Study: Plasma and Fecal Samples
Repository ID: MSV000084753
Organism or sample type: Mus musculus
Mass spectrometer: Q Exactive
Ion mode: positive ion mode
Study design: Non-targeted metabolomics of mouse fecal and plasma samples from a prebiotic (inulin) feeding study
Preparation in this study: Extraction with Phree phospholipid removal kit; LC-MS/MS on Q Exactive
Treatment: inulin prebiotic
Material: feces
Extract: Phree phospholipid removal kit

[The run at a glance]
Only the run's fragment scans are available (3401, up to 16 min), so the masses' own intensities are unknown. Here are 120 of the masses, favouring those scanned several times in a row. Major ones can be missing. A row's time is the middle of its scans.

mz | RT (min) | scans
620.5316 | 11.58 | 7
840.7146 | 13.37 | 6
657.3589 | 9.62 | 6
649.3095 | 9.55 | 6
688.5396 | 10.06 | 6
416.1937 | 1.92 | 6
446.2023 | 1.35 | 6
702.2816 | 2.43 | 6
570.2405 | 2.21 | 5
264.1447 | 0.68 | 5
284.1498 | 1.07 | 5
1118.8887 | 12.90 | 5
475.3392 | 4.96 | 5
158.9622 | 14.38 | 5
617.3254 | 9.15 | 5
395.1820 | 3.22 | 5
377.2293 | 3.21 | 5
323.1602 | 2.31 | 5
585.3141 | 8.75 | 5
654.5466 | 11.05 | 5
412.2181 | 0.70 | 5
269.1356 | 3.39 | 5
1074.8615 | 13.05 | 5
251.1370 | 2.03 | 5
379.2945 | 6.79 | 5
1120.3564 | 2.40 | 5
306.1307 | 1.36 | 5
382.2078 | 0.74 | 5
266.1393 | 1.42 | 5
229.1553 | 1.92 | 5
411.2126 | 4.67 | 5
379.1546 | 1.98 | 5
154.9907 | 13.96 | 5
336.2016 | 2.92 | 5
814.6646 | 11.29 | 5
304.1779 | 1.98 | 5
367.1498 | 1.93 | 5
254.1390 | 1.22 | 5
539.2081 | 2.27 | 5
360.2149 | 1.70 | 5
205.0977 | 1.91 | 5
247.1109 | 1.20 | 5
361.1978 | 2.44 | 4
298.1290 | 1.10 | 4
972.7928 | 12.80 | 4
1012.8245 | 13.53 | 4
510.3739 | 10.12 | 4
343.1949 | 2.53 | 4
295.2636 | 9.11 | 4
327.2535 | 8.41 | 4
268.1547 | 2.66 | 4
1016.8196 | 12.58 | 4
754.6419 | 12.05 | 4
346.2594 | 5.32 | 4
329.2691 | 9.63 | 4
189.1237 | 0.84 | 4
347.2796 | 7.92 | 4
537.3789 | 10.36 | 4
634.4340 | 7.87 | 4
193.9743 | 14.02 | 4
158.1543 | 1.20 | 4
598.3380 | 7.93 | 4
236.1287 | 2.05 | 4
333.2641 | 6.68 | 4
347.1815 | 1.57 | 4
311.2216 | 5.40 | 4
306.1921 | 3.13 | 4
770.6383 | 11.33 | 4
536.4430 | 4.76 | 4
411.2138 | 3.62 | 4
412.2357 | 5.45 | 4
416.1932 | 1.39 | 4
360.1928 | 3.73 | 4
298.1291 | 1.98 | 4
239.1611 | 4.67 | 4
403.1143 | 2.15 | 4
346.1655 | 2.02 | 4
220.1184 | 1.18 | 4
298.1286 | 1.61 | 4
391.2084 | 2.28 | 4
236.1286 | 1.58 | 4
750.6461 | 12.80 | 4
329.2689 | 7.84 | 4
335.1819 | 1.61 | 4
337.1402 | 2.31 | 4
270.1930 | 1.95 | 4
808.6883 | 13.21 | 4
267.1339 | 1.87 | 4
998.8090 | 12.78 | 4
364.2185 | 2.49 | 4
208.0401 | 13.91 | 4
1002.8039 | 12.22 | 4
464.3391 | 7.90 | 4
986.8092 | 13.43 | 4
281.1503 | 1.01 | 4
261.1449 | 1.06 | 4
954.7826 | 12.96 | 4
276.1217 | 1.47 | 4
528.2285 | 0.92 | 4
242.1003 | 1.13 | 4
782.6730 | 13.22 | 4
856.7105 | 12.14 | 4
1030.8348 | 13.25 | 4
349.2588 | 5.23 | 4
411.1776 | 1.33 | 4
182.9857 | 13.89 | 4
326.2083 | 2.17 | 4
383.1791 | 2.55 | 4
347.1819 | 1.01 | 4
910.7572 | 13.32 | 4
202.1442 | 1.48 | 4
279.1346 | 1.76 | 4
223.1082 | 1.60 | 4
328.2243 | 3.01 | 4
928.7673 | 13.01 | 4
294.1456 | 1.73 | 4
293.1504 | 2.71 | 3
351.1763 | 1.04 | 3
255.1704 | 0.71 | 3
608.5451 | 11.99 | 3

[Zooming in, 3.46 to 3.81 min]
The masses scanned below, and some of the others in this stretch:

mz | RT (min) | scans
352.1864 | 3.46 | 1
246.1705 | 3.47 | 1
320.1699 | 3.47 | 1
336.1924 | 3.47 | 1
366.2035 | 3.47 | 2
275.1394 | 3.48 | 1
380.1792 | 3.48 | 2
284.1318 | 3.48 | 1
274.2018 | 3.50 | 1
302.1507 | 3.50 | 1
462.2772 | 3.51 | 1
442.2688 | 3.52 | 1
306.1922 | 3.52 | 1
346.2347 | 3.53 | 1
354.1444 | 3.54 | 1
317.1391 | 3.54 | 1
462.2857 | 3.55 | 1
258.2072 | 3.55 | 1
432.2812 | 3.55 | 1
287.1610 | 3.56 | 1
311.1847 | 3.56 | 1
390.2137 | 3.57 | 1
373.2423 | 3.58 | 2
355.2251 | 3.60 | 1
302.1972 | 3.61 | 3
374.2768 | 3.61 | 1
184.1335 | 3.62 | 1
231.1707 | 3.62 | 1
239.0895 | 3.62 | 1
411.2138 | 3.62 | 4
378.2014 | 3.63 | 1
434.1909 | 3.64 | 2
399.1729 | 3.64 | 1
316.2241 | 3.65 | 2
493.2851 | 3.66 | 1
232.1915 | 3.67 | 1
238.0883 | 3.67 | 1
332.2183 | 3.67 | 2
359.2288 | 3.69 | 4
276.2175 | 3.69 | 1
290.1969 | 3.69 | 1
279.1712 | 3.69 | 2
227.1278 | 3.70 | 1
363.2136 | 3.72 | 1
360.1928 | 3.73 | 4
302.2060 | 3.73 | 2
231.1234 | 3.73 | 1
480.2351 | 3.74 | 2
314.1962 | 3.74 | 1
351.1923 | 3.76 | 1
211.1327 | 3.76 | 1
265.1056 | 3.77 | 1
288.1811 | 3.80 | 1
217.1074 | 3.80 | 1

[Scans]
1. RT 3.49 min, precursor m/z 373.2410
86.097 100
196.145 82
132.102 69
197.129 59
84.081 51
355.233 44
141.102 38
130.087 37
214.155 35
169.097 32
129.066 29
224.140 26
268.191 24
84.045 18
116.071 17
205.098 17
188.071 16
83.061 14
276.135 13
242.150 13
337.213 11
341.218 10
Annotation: Small ions: 132.102 C6H14NO2+, 130.087 C6H12NO2+, 129.066 C5H9N2O2+, 116.071 C5H10NO2+, 86.097 C5H12N+, 84.081 C5H10N+, 84.045 C4H6NO+, 83.061 C4H7N2+. Commonly read as 86.097 (leucine or isoleucine immonium), 84.081 (lysine or pipecolate immonium), 84.045 (glutamate or glutamine fragment), though other structures fit.

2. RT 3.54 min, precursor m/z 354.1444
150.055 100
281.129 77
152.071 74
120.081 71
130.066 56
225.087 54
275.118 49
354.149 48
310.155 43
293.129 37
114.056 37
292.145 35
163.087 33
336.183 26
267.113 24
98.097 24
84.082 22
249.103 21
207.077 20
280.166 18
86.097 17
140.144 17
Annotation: C19H20N3O4+; most likely C19H19N3O4 as [M+H]+. No structure assigned. (p = 0.83).
Possible structures for C19H19N3O4 [M+H]+ (probability): Cc1ncc(CO)c(C2NC(C(=O)O)Cc3c2[nH]c2ccccc32)c1O, p=46% | Cc1ncc(CO)c(C=NC(Cc2c[nH]c3ccccc23)C(=O)O)c1O, p=9% | O=C(O)C1=CC(=CC=NC(Cc2c[nH]c3ccccc23)C(=O)O)CCN1, p=3% | something else, p=42%
Assigned peaks: m/z 354.149 precursor | m/z 310.155 C18H20N3O2+ loss of CO2 | m/z 293.129 C18H17N2O2+ loss of CH3NO2 | m/z 292.145 C18H18N3O+ loss of CH2O3 | m/z 281.129 C17H17N2O2+ loss of C2H3NO2 | m/z 275.118 C18H15N2O+ loss of CH5NO3 | m/z 267.113 C16H15N2O2+ loss of C3H5NO2 | m/z 249.103 C16H13N2O+ | m/z 225.087 C10H13N2O4+ | m/z 207.077 C10H11N2O3+ | m/z 163.087 C9H11N2O+ | m/z 152.071 C8H10NO2+ | m/z 150.055 C8H8NO2+ | m/z 130.066 C9H8N+ | m/z 120.081 C8H10N+ | m/z 114.056 C5H8NO2+ | m/z 98.097 C6H12N+ | m/z 86.097 C5H12N+ | m/z 84.082 C5H10N+

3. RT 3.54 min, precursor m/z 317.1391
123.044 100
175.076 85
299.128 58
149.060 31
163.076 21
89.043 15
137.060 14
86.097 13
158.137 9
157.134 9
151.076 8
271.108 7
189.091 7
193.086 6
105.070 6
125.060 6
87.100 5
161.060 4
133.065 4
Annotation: Formula only (level 4): ion C18H21O5+; adduct uncertain.
Assigned peaks: m/z 299.128 C18H19O4+ loss of H2O | m/z 193.086 C11H13O3+ | m/z 189.091 C12H13O2+ | m/z 175.076 C11H11O2+ | m/z 163.076 C10H11O2+ | m/z 161.060 C10H9O2+ | m/z 151.076 C9H11O2+ | m/z 149.060 C9H9O2+ | m/z 137.060 C8H9O2+ | m/z 133.065 C9H9O+ | m/z 125.060 C7H9O2+ | m/z 123.044 C7H7O2+ | m/z 105.070 C8H9+

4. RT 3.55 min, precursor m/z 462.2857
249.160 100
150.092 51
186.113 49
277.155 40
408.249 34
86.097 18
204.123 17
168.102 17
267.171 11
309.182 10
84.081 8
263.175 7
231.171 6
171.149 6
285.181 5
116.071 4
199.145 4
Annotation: Small ions: 150.092 C9H12NO+, 86.097 C5H12N+, 84.081 C5H10N+. Commonly read as 86.097 (leucine or isoleucine immonium), though other structures fit.

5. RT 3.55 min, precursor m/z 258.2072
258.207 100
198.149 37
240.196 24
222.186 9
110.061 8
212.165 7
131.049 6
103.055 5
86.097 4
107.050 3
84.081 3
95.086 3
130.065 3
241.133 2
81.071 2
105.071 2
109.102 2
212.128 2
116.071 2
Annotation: C14H28NO3+; most likely C14H27NO3 as [M+H]+. No structure assigned. (p = 0.82).
Possible structures for C14H27NO3 [M+H]+ (probability): CC1NC(CCCCCCCC(=O)O)CCC1O, p=15% | something else, p=85%
Assigned peaks: m/z 258.207 precursor | m/z 240.196 C14H26NO2+ loss of H2O | m/z 222.186 C14H24NO+ loss of 2 H2O | m/z 212.165 C12H22NO2+ loss of C2H6O | m/z 198.149 C11H20NO2+ loss of C3H8O | m/z 116.071 C5H10NO2+ | m/z 110.061 C6H8NO+ | m/z 109.102 C8H13+ | m/z 107.050 C7H7O+ | m/z 105.071 C8H9+ | m/z 103.055 C8H7+ | m/z 95.086 C7H11+ | m/z 86.097 C5H12N+ | m/z 84.081 C5H10N+ | m/z 81.071 C6H9+

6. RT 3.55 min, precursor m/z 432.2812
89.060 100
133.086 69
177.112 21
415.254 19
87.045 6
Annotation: [M+NH4]+ of C18H38O10, probably Nonaethylene glycol, OCCOCCOCCOCCOCCOCCOCCOCCOCCO. (p = 0.88).
Possible structures for C18H38O10 [M+NH4]+ (probability): Nonaethylene glycol, OCCOCCOCCOCCOCCOCCOCCOCCOCCO, p=88% | something else, p=12%
Assigned peaks: m/z 415.254 C18H39O10+ loss of NH3 | m/z 177.112 C8H17O4+ (*CCOCCOCCOCCO) | m/z 133.086 C6H13O3+ (*CCOCCOCCO) | m/z 89.060 C4H9O2+ (*CCOCCO) | m/z 87.045 C4H7O2+

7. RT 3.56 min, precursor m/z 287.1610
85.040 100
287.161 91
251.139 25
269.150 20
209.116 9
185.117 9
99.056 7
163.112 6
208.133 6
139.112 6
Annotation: Ion formula probably C13H23N2O5+. (p = 0.72).
Assigned peaks: m/z 287.161 precursor | m/z 269.150 C13H21N2O4+ loss of H2O | m/z 251.139 C13H19N2O3+ loss of 2 H2O | m/z 208.133 C12H18NO2+ loss of CH5NO3 | m/z 185.117 C10H17O3+ | m/z 163.112 C11H15O+ | m/z 139.112 C9H15O+ | m/z 99.056 C4H7N2O+ | m/z 85.040 C3H5N2O+

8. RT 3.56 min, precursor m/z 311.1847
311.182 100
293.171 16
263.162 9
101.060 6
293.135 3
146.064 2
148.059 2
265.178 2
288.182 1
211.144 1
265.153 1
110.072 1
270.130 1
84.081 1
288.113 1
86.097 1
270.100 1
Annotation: Ion formula probably C15H28NaO5+. A better scan would help confirm this.

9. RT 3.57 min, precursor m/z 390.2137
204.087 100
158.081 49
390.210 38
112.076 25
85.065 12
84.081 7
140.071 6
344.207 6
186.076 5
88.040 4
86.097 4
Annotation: C18H32NO8+; most likely C18H31NO8 as [M+H]+. No structure assigned. (p = 0.86).
Assigned peaks: m/z 390.210 precursor | m/z 344.207 C17H30NO6+ loss of CH2O2 | m/z 204.087 C8H14NO5+ | m/z 186.076 C8H12NO4+ | m/z 158.081 C7H12NO3+ | m/z 140.071 C7H10NO2+ | m/z 112.076 C6H10NO+ | m/z 88.040 C3H6NO2+ | m/z 86.097 C5H12N+ | m/z 85.065 C5H9O+ | m/z 84.081 C5H10N+

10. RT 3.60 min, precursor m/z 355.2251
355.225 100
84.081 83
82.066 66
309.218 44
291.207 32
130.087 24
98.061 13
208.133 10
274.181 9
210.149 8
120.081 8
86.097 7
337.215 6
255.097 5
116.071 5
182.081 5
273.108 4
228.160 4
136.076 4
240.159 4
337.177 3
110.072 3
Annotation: Small ions: 130.087 C6H12NO2+, 120.081 C8H10N+, 116.071 C5H10NO2+, 98.061 C5H8NO+, 86.097 C5H12N+, 84.081 C5H10N+, 82.066 C5H8N+. Commonly read as 84.081 (lysine or pipecolate immonium), though other structures fit.

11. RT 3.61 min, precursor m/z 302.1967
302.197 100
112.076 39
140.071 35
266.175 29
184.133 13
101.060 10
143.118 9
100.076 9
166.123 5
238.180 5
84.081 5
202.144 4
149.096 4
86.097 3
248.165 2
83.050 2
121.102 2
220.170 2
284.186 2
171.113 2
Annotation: C15H28NO5+; most likely C15H27NO5 as [M+H]+. No structure assigned. (p = 0.91).
Assigned peaks: m/z 302.197 precursor | m/z 284.186 C15H26NO4+ loss of H2O | m/z 266.175 C15H24NO3+ loss of 2 H2O | m/z 248.165 C15H22NO2+ loss of 3 H2O | m/z 238.180 C14H24NO2+ loss of CH2O2 + H2O | m/z 220.170 C14H22NO+ | m/z 202.144 C10H20NO3+ | m/z 184.133 C10H18NO2+ | m/z 166.123 C10H16NO+ | m/z 149.096 C10H13O+ | m/z 140.071 C7H10NO2+ | m/z 121.102 C9H13+ | m/z 112.076 C6H10NO+ | m/z 101.060 C5H9O2+ | m/z 100.076 C5H10NO+ | m/z 86.097 C5H12N+ | m/z 84.081 C5H10N+ | m/z 83.050 C5H7O+

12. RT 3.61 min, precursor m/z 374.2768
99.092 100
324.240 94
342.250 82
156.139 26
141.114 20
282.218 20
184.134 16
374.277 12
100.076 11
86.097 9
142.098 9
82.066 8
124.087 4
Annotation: Precursor loses CH4O to 342.250. Small ions: 156.139 C9H18NO+, 142.098 C6H12N3O+, 141.114 C6H13N4+, 100.076 C5H10NO+, 99.092 C5H11N2+, 86.097 C5H12N+, 82.066 C5H8N+. Tentative formulas, best first: C17H36N5O4+ 0.32.

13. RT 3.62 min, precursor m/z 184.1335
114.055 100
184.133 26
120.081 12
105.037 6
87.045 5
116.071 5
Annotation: Composition C10H18NO2+; not identified further. (p = 1.00).
Assigned peaks: m/z 184.133 precursor | m/z 120.081 C8H10N+ | m/z 116.071 C5H10NO2+ loss of C5H8 | m/z 114.055 C5H8NO2+ loss of C5H10 | m/z 87.045 C4H7O2+ loss of C6H11N

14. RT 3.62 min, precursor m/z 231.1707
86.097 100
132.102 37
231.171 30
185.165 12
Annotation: Composition C11H23N2O3+; not identified further. (p = 1.00). Class: Carboxylic acids and derivatives.
Assigned peaks: m/z 231.171 precursor | m/z 185.165 C10H21N2O+ loss of CH2O2 | m/z 132.102 C6H14NO2+ loss of C5H9NO | m/z 86.097 C5H12N+

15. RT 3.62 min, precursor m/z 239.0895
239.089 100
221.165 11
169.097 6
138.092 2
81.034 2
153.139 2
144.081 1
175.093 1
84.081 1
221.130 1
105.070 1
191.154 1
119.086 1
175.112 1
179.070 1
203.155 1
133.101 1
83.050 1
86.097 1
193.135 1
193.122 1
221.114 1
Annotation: Small ions: 144.081 C10H10N+, 86.097 C5H12N+, 84.081 C5H10N+, 83.050 C5H7O+, 81.034 C5H5O+.

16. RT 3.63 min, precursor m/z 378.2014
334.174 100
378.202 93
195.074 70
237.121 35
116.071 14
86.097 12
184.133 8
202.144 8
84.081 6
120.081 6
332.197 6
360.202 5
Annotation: Small ions: 120.081 C8H10N+, 116.071 C5H10NO2+, 86.097 C5H12N+, 84.081 C5H10N+.

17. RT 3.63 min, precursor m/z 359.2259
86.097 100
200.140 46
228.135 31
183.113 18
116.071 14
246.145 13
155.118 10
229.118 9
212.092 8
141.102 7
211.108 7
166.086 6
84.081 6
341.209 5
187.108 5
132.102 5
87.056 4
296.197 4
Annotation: Small ions: 116.071 C5H10NO2+, 86.097 C5H12N+, 84.081 C5H10N+. Commonly read as 86.097 (leucine or isoleucine immonium), though other structures fit.

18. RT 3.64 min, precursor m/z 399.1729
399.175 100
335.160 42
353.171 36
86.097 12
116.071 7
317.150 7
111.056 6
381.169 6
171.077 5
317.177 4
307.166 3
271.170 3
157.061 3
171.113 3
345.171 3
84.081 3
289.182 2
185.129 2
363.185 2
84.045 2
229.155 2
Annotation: Small ions: 171.077 C7H11N2O3+, 157.061 C6H9N2O3+, 116.071 C5H10NO2+, 111.056 C5H7N2O+, 86.097 C5H12N+, 84.081 C5H10N+, 84.045 C4H6NO+. Commonly read as 86.097 (leucine or isoleucine immonium), though other structures fit.

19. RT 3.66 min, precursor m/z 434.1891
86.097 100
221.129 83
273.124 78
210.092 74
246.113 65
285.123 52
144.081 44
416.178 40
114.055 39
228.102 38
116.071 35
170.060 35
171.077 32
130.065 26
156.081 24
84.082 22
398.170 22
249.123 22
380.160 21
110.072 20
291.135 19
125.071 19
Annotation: Precursor loses H2O to 416.178. Small ions: 171.077 C7H11N2O3+, 156.081 C11H10N+, 144.081 C10H10N+, 130.065 C9H8N+, 125.071 C6H9N2O+, 116.071 C5H10NO2+, 114.055 C5H8NO2+, 110.072 C5H8N3+, 86.097 C5H12N+, 84.082 C5H10N+. Commonly read as 130.065 (indole methylene), 110.072 (histidine immonium), 86.097 (leucine or isoleucine immonium), though other structures fit. Tentative formulas, best first: C16H28N5O9+ 0.37.

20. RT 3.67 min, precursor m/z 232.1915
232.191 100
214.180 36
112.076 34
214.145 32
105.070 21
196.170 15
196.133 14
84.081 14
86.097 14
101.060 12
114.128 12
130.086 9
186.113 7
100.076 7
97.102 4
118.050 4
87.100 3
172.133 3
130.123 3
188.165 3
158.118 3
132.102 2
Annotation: C12H26NO3+; most likely C12H25NO3 as [M+H]+. No structure assigned. (p = 0.94).
Assigned peaks: m/z 232.191 precursor | m/z 214.180 C12H24NO2+ loss of H2O | m/z 196.170 C12H22NO+ loss of 2 H2O | m/z 188.165 C10H22NO2+ loss of C2H4O | m/z 172.133 C9H18NO2+ loss of C3H8O | m/z 158.118 C8H16NO2+ loss of C4H10O | m/z 132.102 C6H14NO2+ | m/z 130.123 C7H16NO+ | m/z 130.086 C6H12NO2+ | m/z 118.050 C4H8NO3+ | m/z 114.128 C7H16N+ | m/z 112.076 C6H10NO+ | m/z 105.070 C8H9+ | m/z 101.060 C5H9O2+ | m/z 100.076 C5H10NO+ | m/z 97.102 C7H13+ | m/z 86.097 C5H12N+ | m/z 84.081 C5H10N+

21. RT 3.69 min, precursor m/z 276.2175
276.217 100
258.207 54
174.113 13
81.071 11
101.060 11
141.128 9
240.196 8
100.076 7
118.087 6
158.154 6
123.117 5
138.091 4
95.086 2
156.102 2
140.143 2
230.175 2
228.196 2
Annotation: C14H30NO4+; most likely C14H29NO4 as [M+H]+. No structure assigned. (p = 0.95).
Assigned peaks: m/z 276.217 precursor | m/z 258.207 C14H28NO3+ loss of H2O | m/z 240.196 C14H26NO2+ loss of 2 H2O | m/z 230.175 C12H24NO3+ loss of C2H6O | m/z 228.196 C13H26NO2+ loss of CH4O2 | m/z 174.113 C8H16NO3+ | m/z 158.154 C9H20NO+ | m/z 141.128 C9H17O+ | m/z 140.143 C9H18N+ | m/z 138.091 C8H12NO+ | m/z 123.117 C9H15+ | m/z 118.087 C5H12NO2+ | m/z 101.060 C5H9O2+ | m/z 100.076 C5H10NO+ | m/z 95.086 C7H11+ | m/z 81.071 C6H9+

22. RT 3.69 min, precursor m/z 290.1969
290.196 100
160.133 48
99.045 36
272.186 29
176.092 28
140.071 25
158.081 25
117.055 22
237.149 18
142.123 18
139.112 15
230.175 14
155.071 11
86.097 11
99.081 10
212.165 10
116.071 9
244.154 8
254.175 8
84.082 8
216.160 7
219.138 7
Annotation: Composition C14H28NO5+; not identified further. (p = 0.95).
Assigned peaks: m/z 290.196 precursor | m/z 272.186 C14H26NO4+ loss of H2O | m/z 254.175 C14H24NO3+ loss of 2 H2O | m/z 237.149 C14H21O3+ loss of 2 H2O + NH3 | m/z 230.175 C12H24NO3+ loss of C2H4O2 | m/z 219.138 C14H19O2+ | m/z 216.160 C11H22NO3+ loss of C3H6O2 | m/z 212.165 C12H22NO2+ loss of C2H6O3 | m/z 176.092 C7H14NO4+ | m/z 160.133 C8H18NO2+ | m/z 158.081 C7H12NO3+ | m/z 155.071 C8H11O3+ | m/z 142.123 C8H16NO+ | m/z 140.071 C7H10NO2+ | m/z 139.112 C9H15O+ | m/z 117.055 C5H9O3+ | m/z 116.071 C5H10NO2+ | m/z 99.081 C6H11O+ | m/z 99.045 C5H7O2+ | m/z 86.097 C5H12N+ | m/z 84.082 C5H10N+

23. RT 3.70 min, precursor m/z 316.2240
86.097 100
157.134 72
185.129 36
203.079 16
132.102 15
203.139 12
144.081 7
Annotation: C15H30N3O4+; most likely C15H29N3O4 as [M+H]+. No structure assigned. (p = 0.98).
Possible structures for C15H29N3O4 [M+H]+ (probability): Leu-Ala-Leu, CC(C)CC(N)C(=O)NC(C)C(=O)NC(CC(C)C)C(=O)O, p=13% | something else, p=87%
Assigned peaks: m/z 203.139 C9H19N2O3+ | m/z 185.129 C9H17N2O2+ | m/z 157.134 C8H17N2O+ | m/z 144.081 C10H10N+ | m/z 132.102 C6H14NO2+ | m/z 86.097 C5H12N+

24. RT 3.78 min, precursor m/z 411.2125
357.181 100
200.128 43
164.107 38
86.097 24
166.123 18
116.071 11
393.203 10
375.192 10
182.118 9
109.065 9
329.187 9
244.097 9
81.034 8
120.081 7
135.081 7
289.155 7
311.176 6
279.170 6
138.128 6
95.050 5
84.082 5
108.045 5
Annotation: C20H31N2O7+; most likely C20H30N2O7 as [M+H]+. No structure assigned. (p = 0.94). Class: Carboxylic acids and derivatives.
Assigned peaks: m/z 393.203 C20H29N2O6+ loss of H2O | m/z 375.192 C20H27N2O5+ loss of 2 H2O | m/z 357.181 C20H25N2O4+ loss of 3 H2O | m/z 329.187 C19H25N2O3+ | m/z 311.176 C19H23N2O2+ | m/z 289.155 C16H21N2O3+ | m/z 279.170 C15H23N2O3+ | m/z 200.128 C10H18NO3+ | m/z 182.118 C10H16NO2+ | m/z 166.123 C10H16NO+ | m/z 164.107 C10H14NO+ | m/z 138.128 C9H16N+ | m/z 135.081 C9H11O+ | m/z 120.081 C8H10N+ | m/z 116.071 C5H10NO2+ | m/z 109.065 C7H9O+ | m/z 108.045 C6H6NO+ | m/z 95.050 C6H7O+ | m/z 86.097 C5H12N+ | m/z 84.082 C5H10N+ | m/z 81.034 C5H5O+

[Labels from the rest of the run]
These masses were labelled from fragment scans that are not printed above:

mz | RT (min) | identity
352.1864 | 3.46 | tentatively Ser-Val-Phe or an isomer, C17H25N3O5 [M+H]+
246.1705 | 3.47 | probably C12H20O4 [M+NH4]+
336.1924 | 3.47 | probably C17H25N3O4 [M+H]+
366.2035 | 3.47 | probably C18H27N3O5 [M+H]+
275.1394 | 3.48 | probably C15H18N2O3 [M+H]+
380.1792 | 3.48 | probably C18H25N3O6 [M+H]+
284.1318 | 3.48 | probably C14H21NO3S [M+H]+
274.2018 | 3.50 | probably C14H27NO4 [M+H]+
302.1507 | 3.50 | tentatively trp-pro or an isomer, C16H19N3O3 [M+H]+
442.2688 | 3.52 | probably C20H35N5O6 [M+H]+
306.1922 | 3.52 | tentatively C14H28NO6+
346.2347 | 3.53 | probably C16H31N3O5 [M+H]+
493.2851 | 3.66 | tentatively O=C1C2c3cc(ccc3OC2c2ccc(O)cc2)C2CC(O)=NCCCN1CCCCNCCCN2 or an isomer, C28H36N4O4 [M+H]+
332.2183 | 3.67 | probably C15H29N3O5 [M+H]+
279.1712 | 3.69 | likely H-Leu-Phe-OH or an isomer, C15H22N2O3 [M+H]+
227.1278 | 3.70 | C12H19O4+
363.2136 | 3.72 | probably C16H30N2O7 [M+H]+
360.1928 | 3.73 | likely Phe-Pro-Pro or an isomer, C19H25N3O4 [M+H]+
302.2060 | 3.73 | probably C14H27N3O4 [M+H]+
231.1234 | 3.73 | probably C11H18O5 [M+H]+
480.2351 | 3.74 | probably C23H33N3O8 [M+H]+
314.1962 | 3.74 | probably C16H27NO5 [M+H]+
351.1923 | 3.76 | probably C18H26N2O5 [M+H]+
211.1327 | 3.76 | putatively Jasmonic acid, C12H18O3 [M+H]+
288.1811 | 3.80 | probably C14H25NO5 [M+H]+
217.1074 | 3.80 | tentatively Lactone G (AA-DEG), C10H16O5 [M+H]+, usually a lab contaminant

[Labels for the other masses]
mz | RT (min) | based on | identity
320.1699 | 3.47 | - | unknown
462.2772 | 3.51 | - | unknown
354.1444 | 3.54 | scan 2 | probably C19H19N3O4 [M+H]+
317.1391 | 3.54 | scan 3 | C18H21O5+
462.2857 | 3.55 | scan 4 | unknown
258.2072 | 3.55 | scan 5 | probably C14H27NO3 [M+H]+
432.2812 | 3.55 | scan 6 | likely Nonaethylene glycol, C18H38O10 [M+NH4]+, usually a lab contaminant
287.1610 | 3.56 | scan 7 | tentatively C13H23N2O5+
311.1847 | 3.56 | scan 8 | tentatively C15H28NaO5+
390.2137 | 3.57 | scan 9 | probably C18H31NO8 [M+H]+
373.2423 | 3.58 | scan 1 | unknown
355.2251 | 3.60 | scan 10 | unknown
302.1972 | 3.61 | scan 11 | probably C15H27NO5 [M+H]+
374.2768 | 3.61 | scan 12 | unknown
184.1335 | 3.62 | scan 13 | C10H18NO2+
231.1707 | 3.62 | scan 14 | C11H23N2O3+
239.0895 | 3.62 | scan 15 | unknown
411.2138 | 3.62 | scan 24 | probably C20H30N2O7 [M+H]+
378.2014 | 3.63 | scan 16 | unknown
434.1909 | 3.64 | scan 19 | unknown
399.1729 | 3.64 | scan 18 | unknown
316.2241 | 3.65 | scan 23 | probably C15H29N3O4 [M+H]+
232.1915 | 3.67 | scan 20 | probably C12H25NO3 [M+H]+
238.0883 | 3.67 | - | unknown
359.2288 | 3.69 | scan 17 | unknown
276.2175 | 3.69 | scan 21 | probably C14H29NO4 [M+H]+
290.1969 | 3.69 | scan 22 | C14H28NO5+
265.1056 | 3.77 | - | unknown